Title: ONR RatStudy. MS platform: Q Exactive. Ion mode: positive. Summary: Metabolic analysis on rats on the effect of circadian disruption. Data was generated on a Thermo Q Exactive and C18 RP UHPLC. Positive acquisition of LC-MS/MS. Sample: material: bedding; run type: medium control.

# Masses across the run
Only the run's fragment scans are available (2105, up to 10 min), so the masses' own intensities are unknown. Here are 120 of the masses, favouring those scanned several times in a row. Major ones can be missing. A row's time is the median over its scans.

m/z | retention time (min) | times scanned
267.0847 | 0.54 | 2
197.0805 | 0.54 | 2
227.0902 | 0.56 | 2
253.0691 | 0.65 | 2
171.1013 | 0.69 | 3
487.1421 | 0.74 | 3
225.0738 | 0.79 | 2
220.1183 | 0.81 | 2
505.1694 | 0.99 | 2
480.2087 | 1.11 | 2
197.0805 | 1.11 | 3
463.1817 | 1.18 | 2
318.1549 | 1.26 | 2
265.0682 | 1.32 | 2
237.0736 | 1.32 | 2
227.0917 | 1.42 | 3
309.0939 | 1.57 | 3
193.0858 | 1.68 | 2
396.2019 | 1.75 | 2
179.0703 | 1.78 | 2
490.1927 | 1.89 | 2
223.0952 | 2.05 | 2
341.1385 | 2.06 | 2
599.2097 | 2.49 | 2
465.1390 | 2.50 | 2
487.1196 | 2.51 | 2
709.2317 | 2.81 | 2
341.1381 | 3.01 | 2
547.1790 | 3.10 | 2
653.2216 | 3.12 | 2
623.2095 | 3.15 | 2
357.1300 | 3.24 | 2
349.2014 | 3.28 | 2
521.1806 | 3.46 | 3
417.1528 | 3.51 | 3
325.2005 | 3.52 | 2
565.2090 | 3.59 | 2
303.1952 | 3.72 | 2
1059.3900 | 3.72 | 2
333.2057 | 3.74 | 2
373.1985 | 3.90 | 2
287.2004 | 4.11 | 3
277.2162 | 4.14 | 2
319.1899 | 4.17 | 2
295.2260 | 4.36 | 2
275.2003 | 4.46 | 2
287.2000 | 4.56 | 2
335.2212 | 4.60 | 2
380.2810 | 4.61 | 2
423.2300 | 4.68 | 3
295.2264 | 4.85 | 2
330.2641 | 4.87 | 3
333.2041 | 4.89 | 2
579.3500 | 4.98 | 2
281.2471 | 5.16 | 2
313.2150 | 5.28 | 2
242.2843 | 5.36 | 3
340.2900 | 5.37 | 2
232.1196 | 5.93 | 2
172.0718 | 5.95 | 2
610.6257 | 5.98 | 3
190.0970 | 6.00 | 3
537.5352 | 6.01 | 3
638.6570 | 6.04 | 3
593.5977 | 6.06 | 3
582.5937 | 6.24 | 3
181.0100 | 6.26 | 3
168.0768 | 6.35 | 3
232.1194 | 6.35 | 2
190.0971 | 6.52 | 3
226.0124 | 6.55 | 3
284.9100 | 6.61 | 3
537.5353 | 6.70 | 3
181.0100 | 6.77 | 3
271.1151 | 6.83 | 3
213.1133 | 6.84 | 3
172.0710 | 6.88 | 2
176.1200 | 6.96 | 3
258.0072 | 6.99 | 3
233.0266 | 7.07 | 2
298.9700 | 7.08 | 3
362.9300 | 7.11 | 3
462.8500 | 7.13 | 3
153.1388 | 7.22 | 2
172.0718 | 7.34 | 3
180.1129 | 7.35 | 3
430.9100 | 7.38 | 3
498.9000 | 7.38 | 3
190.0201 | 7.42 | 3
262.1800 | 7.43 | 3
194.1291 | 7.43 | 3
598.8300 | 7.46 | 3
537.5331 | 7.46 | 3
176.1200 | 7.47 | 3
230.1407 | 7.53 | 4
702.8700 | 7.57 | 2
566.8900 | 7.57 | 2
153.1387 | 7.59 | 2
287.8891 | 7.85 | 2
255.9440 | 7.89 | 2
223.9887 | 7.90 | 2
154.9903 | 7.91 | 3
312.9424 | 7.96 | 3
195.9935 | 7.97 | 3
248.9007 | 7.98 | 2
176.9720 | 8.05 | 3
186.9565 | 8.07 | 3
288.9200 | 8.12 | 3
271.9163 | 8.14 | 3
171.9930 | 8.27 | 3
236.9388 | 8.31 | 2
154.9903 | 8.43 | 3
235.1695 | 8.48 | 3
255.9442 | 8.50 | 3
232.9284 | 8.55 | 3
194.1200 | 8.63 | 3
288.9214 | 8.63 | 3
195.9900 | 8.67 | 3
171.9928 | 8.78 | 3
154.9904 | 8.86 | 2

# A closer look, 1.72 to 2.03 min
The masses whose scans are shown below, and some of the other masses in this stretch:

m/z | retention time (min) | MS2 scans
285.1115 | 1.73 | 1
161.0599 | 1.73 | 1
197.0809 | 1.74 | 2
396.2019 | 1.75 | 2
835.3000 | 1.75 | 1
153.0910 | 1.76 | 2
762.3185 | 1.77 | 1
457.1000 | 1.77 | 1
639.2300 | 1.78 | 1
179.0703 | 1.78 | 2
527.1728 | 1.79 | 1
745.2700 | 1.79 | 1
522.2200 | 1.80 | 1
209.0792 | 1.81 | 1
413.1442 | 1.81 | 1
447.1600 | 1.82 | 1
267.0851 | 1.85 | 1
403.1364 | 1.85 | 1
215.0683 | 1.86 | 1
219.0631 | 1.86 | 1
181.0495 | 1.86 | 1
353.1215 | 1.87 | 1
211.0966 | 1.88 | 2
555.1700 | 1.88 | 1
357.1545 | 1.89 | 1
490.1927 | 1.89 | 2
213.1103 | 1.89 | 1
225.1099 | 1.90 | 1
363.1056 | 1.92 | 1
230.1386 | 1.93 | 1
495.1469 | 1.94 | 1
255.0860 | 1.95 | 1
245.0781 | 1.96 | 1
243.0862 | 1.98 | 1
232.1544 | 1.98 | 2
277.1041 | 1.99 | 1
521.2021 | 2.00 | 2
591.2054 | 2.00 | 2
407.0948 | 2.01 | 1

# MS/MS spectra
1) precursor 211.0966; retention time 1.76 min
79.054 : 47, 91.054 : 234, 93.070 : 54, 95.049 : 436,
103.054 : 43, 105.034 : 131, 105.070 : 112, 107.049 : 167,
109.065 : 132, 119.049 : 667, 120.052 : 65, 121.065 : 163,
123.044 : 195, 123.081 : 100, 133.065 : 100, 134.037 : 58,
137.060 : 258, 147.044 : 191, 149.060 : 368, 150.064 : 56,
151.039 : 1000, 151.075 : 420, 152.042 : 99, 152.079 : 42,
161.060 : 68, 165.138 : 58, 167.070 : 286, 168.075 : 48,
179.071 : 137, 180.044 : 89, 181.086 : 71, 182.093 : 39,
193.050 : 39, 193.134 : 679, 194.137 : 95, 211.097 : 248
The ion is C11H15O4+. (p = 1.00).
Annotated peaks: 79.054 = C6H7+; 91.054 = C7H7+; 93.070 = C7H9+; 95.049 = C6H7O+; 103.054 = C8H7+; 105.034 = C7H5O+; 105.070 = C8H9+; 107.049 = C7H7O+; 109.065 = C7H9O+; 119.049 = C8H7O+; 121.065 = C8H9O+; 123.044 = C7H7O2+; 123.081 = C8H11O+; 133.065 = C9H9O+; 137.060 = C8H9O2+; 147.044 = C9H7O2+; 149.060 = C9H9O2+; 151.039 = C8H7O3+; 151.075 = C9H11O2+; 161.060 = C10H9O2+; 167.070 = C9H11O3+; 179.071 = C10H11O3+; 181.086 = C10H13O3+; 211.097 = precursor

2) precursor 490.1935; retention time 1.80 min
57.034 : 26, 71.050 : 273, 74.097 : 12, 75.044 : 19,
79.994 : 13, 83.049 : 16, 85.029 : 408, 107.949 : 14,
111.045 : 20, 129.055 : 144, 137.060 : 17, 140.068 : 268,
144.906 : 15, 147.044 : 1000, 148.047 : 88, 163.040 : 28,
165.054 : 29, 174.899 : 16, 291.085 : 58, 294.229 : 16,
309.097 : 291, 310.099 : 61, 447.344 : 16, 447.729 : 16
C21H32NO12+; most likely C21H28O12 as [M+NH4]+. No structure assigned. (p = 0.99). Class: Cinnamic acids and derivatives.
Annotated peaks: 71.050 = C4H7O+; 85.029 = C4H5O2+; 129.055 = C6H9O3+; 147.044 = C9H7O2+; 309.097 = C15H17O7+

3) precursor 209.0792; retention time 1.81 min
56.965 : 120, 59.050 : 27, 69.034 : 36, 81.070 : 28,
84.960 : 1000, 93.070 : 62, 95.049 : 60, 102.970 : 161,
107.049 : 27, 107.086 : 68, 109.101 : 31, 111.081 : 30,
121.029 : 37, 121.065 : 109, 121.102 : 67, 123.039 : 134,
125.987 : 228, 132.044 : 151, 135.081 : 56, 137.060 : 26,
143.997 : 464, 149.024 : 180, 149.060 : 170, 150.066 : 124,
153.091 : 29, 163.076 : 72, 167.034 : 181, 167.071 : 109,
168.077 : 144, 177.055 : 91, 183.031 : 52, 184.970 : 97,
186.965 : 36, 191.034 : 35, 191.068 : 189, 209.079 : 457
Precursor loses H2O to 191.068. Low-mass fragments fit 121.102 C9H13+, 107.086 C8H11+, 93.070 C7H9+. Formula: undetermined. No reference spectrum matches.

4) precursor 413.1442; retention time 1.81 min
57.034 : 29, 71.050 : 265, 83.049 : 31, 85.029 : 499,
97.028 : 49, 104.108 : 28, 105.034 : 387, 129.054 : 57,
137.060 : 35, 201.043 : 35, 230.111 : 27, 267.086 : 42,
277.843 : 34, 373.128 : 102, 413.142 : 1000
The ion is C19H25O10+. (p = 0.96).
Annotated peaks: 57.034 = C3H5O+; 71.050 = C4H7O+; 83.049 = C5H7O+; 85.029 = C4H5O2+; 97.028 = C5H5O2+; 105.034 = C7H5O+; 129.054 = C6H9O3+; 137.060 = C8H9O2+; 267.086 = C13H15O6+; 413.142 = precursor

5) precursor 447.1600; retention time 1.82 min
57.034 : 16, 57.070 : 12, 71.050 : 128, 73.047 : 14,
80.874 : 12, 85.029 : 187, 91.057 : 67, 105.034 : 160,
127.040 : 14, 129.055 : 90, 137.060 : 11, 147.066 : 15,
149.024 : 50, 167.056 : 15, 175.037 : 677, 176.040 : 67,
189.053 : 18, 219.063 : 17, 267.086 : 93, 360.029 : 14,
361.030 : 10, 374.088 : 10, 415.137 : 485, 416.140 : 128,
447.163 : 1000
C21H28NaO9+; most likely C21H28O9 as [M+Na]+. No structure assigned. (p = 0.95).
Candidates for C21H28O9 [M+Na]+, with the chance of each: COc1cc(C(OC)C(CO)Oc2ccc(C(O)C(O)CO)cc2OC)ccc1O 0.10; other 0.90
Annotated peaks: 71.050 = C4H7O+; 85.029 = C4H5O2+; 105.034 = C7H5O+; 129.055 = C6H9O3+; 149.024 = C8H5O3+; 175.037 = C8H8NaO3+; 267.086 = C13H15O6+; 415.137 = C20H24NaO8+; 447.163 = precursor

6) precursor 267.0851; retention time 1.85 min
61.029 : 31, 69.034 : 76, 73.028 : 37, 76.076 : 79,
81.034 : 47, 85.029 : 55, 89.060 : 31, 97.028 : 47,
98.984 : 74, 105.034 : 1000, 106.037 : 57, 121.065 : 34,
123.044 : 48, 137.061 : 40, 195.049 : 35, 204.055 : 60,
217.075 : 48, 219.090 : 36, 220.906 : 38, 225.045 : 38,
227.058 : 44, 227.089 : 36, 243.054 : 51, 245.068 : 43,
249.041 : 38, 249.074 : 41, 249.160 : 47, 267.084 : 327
Tentative composition C13H15O6+. This scan alone may not settle the call. (p = 0.53).
Candidates for C13H16O7 [M+H-H2O]+, with the chance of each: vacciniin, O=C(OCC1OC(O)C(O)C(O)C1O)c1ccccc1 0.19; other 0.81
Annotated peaks: 69.034 = C4H5O+; 81.034 = C5H5O+; 85.029 = C4H5O2+; 97.028 = C5H5O2+; 105.034 = C7H5O+; 123.044 = C7H7O2+; 137.061 = C8H9O2+; 267.084 = precursor

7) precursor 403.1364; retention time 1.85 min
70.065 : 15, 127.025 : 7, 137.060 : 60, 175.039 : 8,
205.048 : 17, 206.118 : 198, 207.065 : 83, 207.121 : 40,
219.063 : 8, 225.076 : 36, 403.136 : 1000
Tentative composition C19H24NaO8+. This scan alone may not settle the call.

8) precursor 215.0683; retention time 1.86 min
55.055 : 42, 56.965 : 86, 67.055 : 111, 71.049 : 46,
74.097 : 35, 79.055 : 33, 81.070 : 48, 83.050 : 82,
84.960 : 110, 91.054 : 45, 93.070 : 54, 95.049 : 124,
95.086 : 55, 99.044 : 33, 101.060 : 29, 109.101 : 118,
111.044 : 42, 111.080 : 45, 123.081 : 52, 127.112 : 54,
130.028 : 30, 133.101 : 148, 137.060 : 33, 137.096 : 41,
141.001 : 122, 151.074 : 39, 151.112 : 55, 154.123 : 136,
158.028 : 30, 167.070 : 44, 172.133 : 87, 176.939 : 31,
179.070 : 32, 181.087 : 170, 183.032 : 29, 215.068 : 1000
Tentative composition C11H12NaO3+.

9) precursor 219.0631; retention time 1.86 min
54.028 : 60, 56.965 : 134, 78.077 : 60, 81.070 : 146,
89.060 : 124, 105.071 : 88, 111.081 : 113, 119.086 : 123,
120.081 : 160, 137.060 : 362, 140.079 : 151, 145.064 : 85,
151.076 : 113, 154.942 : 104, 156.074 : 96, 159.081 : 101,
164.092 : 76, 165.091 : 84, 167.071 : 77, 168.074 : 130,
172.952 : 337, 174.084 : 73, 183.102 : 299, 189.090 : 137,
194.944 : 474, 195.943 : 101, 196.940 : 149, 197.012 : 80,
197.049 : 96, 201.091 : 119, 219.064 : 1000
Low-mass fragments fit 119.086 C9H11+, 105.071 C8H9+, 89.060 C4H9O2+, 81.070 C6H9+. Often a marker: 89.060 (polyethylene glycol unit); isomers are possible. Formula: undetermined. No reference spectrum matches.

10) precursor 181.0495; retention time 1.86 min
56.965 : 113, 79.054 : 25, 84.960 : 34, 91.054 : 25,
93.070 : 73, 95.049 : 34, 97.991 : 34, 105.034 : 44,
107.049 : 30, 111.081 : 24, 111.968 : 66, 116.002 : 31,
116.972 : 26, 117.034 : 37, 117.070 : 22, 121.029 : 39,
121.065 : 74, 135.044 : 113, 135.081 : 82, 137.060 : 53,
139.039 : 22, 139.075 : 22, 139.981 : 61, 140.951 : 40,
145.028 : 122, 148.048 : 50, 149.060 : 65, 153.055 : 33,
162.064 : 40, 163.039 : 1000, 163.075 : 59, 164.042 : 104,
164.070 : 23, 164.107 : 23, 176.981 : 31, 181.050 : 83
The ion is C9H9O4+. (p = 1.00).
Annotated peaks: 93.070 = C7H9+; 105.034 = C7H5O+; 135.044 = C8H7O2+; 137.060 = C8H9O2+; 145.028 = C9H5O2+; 163.039 = C9H7O3+; 181.050 = precursor

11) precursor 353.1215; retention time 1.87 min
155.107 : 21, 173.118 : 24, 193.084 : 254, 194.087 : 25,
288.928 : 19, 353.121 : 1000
Tentative composition C15H22NaO8+. This scan alone may not settle the call. (p = 0.73).
Annotated peaks: 155.107 = C9H15O2+; 173.118 = C9H17O3+; 193.084 = C9H14NaO3+; 353.121 = precursor

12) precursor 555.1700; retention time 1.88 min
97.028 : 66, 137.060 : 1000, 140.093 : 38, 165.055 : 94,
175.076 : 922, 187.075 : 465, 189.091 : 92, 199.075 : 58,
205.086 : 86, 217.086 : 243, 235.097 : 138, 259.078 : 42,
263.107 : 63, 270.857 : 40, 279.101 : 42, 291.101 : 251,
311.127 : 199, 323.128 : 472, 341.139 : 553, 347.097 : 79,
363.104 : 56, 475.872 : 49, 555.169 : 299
Candidate ion formulas, none certain: C25H31O14+, score 0.61; C23H32NaO14+, score 0.14. If C25H31O14+: fragment formulas: 347.097 C14H19O10+, 341.139 C20H21O5+, 323.128 C20H19O4+, 311.127 C19H19O4+, 291.101 C19H15O3+, 279.101 C18H15O3+, 263.107 C18H15O2+, 235.097 C13H15O4+, 217.086 C13H13O3+, 205.086 C12H13O3+, 199.075 C13H11O2+, 189.091 C12H13O2+, 187.075 C12H11O2+, 175.076 C11H11O2+, 165.055 C9H9O3+, 137.060 C8H9O2+, 97.028 C5H5O2+. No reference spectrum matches.

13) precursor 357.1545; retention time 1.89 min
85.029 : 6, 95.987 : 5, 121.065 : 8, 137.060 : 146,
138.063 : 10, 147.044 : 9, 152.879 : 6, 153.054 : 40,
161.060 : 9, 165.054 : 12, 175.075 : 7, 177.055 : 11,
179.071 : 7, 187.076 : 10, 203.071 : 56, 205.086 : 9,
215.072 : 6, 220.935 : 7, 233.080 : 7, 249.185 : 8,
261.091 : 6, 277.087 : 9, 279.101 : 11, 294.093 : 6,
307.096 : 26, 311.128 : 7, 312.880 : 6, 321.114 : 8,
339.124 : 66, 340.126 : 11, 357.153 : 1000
Candidate ion formulas, none certain: C18H21N4O4+, score 0.43. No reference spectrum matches.

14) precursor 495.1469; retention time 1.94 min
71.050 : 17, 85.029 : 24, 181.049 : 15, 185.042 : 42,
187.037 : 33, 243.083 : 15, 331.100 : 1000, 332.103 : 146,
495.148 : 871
Appears at about the same time as scan 2, and the two masses fit one molecule, C21H28O12, as [M+NH4]+ there and [M+Na]+ here. [M+Na]+ of C21H28O12; a weak lead is CC1OC(OCC2OC(OC(=O)C=Cc3ccc(O)cc3)C(O)C(O)C2O)C(O)C(O)C1O or something close to it. (p = 0.51).
Candidates for C21H28O12 [M+Na]+, with the chance of each: CC1OC(OCC2OC(OC(=O)C=Cc3ccc(O)cc3)C(O)C(O)C2O)C(O)C(O)C1O 0.31; other 0.69
Annotated peaks: 185.042 = C6H10NaO5+; 331.100 = C12H20NaO9+; 495.148 = precursor

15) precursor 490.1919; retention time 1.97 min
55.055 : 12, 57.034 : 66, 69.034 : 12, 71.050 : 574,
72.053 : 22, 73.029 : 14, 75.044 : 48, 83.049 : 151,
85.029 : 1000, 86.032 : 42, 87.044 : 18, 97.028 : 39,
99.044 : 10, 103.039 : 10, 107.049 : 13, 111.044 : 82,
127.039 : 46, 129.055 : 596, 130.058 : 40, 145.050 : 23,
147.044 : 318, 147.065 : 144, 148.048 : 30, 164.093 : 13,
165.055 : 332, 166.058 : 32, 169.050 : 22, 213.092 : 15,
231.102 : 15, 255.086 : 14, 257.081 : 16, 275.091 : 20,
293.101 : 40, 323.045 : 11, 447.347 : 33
Comes out with scan 14, and the two masses fit one molecule, C21H28O12, as [M+Na]+ there and [M+NH4]+ here. So this ion is probably C21H32NO12+.
Annotated peaks: 57.034 = C3H5O+; 71.050 = C4H7O+; 75.044 = C3H7O2+; 83.049 = C5H7O+; 85.029 = C4H5O2+; 111.044 = C6H7O2+; 127.039 = C6H7O3+; 129.055 = C6H9O3+; 147.044 = C9H7O2+; 147.065 = C6H11O4+; 165.055 = C9H9O3+

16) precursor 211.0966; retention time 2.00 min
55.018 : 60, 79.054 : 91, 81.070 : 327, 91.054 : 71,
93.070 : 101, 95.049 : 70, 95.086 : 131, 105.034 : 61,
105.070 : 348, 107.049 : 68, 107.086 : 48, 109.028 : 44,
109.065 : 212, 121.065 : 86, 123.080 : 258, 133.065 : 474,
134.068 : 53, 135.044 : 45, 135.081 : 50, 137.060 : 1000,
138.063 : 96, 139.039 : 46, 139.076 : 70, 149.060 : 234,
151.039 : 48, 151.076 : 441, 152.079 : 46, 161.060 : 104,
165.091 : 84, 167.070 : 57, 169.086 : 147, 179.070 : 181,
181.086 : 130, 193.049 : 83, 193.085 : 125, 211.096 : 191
The ion is C11H15O4+. (p = 1.00).
Annotated peaks: 55.018 = C3H3O+; 79.054 = C6H7+; 81.070 = C6H9+; 91.054 = C7H7+; 93.070 = C7H9+; 95.049 = C6H7O+; 95.086 = C7H11+; 105.034 = C7H5O+; 105.070 = C8H9+; 107.049 = C7H7O+; 107.086 = C8H11+; 109.028 = C6H5O2+; 109.065 = C7H9O+; 121.065 = C8H9O+; 123.080 = C8H11O+; 133.065 = C9H9O+; 135.044 = C8H7O2+; 135.081 = C9H11O+; 137.060 = C8H9O2+; 139.039 = C7H7O3+; 139.076 = C8H11O2+; 149.060 = C9H9O2+; 151.039 = C8H7O3+; 151.076 = C9H11O2+; 161.060 = C10H9O2+; 165.091 = C10H13O2+; 167.070 = C9H11O3+; 169.086 = C9H13O3+; 179.070 = C10H11O3+; 181.086 = C10H13O3+; 193.085 = C11H13O3+; 211.096 = precursor

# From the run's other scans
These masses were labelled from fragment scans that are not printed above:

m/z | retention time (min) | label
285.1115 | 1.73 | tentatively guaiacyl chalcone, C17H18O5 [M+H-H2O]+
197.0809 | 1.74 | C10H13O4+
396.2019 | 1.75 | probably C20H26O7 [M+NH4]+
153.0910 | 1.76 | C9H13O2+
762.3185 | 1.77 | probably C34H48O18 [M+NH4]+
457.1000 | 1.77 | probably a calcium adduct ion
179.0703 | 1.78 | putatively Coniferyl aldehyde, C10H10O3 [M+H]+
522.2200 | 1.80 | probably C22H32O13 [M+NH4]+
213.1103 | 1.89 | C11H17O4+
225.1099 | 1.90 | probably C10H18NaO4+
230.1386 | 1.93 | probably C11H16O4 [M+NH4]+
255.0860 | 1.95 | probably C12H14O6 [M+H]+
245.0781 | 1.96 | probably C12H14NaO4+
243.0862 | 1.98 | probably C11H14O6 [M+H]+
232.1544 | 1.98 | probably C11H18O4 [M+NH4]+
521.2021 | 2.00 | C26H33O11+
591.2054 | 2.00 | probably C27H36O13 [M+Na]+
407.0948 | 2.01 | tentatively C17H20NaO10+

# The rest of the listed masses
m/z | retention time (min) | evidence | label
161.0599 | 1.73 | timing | probably [M+H-H2O]+ of the molecule that gives 179.0703 (putatively Coniferyl aldehyde)
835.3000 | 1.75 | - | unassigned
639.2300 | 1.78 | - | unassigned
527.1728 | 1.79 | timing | probably [M+Na]+ of the molecule that gives 522.2200 (C22H32O13)
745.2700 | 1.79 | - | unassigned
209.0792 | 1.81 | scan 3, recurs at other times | unassigned (perhaps background, or a peak's tail)
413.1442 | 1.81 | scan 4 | C19H25O10+
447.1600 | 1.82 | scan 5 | probably C21H28O9 [M+Na]+
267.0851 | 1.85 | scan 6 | tentatively C13H15O6+
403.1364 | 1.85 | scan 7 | tentatively C19H24NaO8+
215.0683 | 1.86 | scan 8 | tentatively C11H12NaO3+
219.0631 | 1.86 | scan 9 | unassigned
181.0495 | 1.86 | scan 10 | C9H9O4+
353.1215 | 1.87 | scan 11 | tentatively C15H22NaO8+
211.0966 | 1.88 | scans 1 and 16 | C11H15O4+
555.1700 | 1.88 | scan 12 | unassigned
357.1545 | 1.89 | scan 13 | unassigned
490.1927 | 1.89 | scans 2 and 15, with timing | probably [M+NH4]+ of the molecule that gives 495.1469 (C21H28O12)
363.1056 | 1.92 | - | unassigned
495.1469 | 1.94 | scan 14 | tentatively CC1OC(OCC2OC(OC(=O)C=Cc3ccc(O)cc3)C(O)C(O)C2O)C(O)C(O)C1O or an isomer, C21H28O12 [M+Na]+
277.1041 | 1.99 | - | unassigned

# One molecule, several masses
- At 1.78 min, 2 masses probably come from one molecule, putatively Coniferyl aldehyde (C10H10O3): 179.0703 [M+H]+ and 161.0599 [M+H-H2O]+.
- At 1.80 min, 2 masses probably come from one molecule, C22H32O13: 522.2200 [M+NH4]+ and 527.1728 [M+Na]+.
- At 1.94 min, 2 masses probably come from one molecule, tentatively CC1OC(OCC2OC(OC(=O)C=Cc3ccc(O)cc3)C(O)C(O)C2O)C(O)C(O)C1O or an isomer (C21H28O12): 495.1469 [M+Na]+ and 490.1927 [M+NH4]+.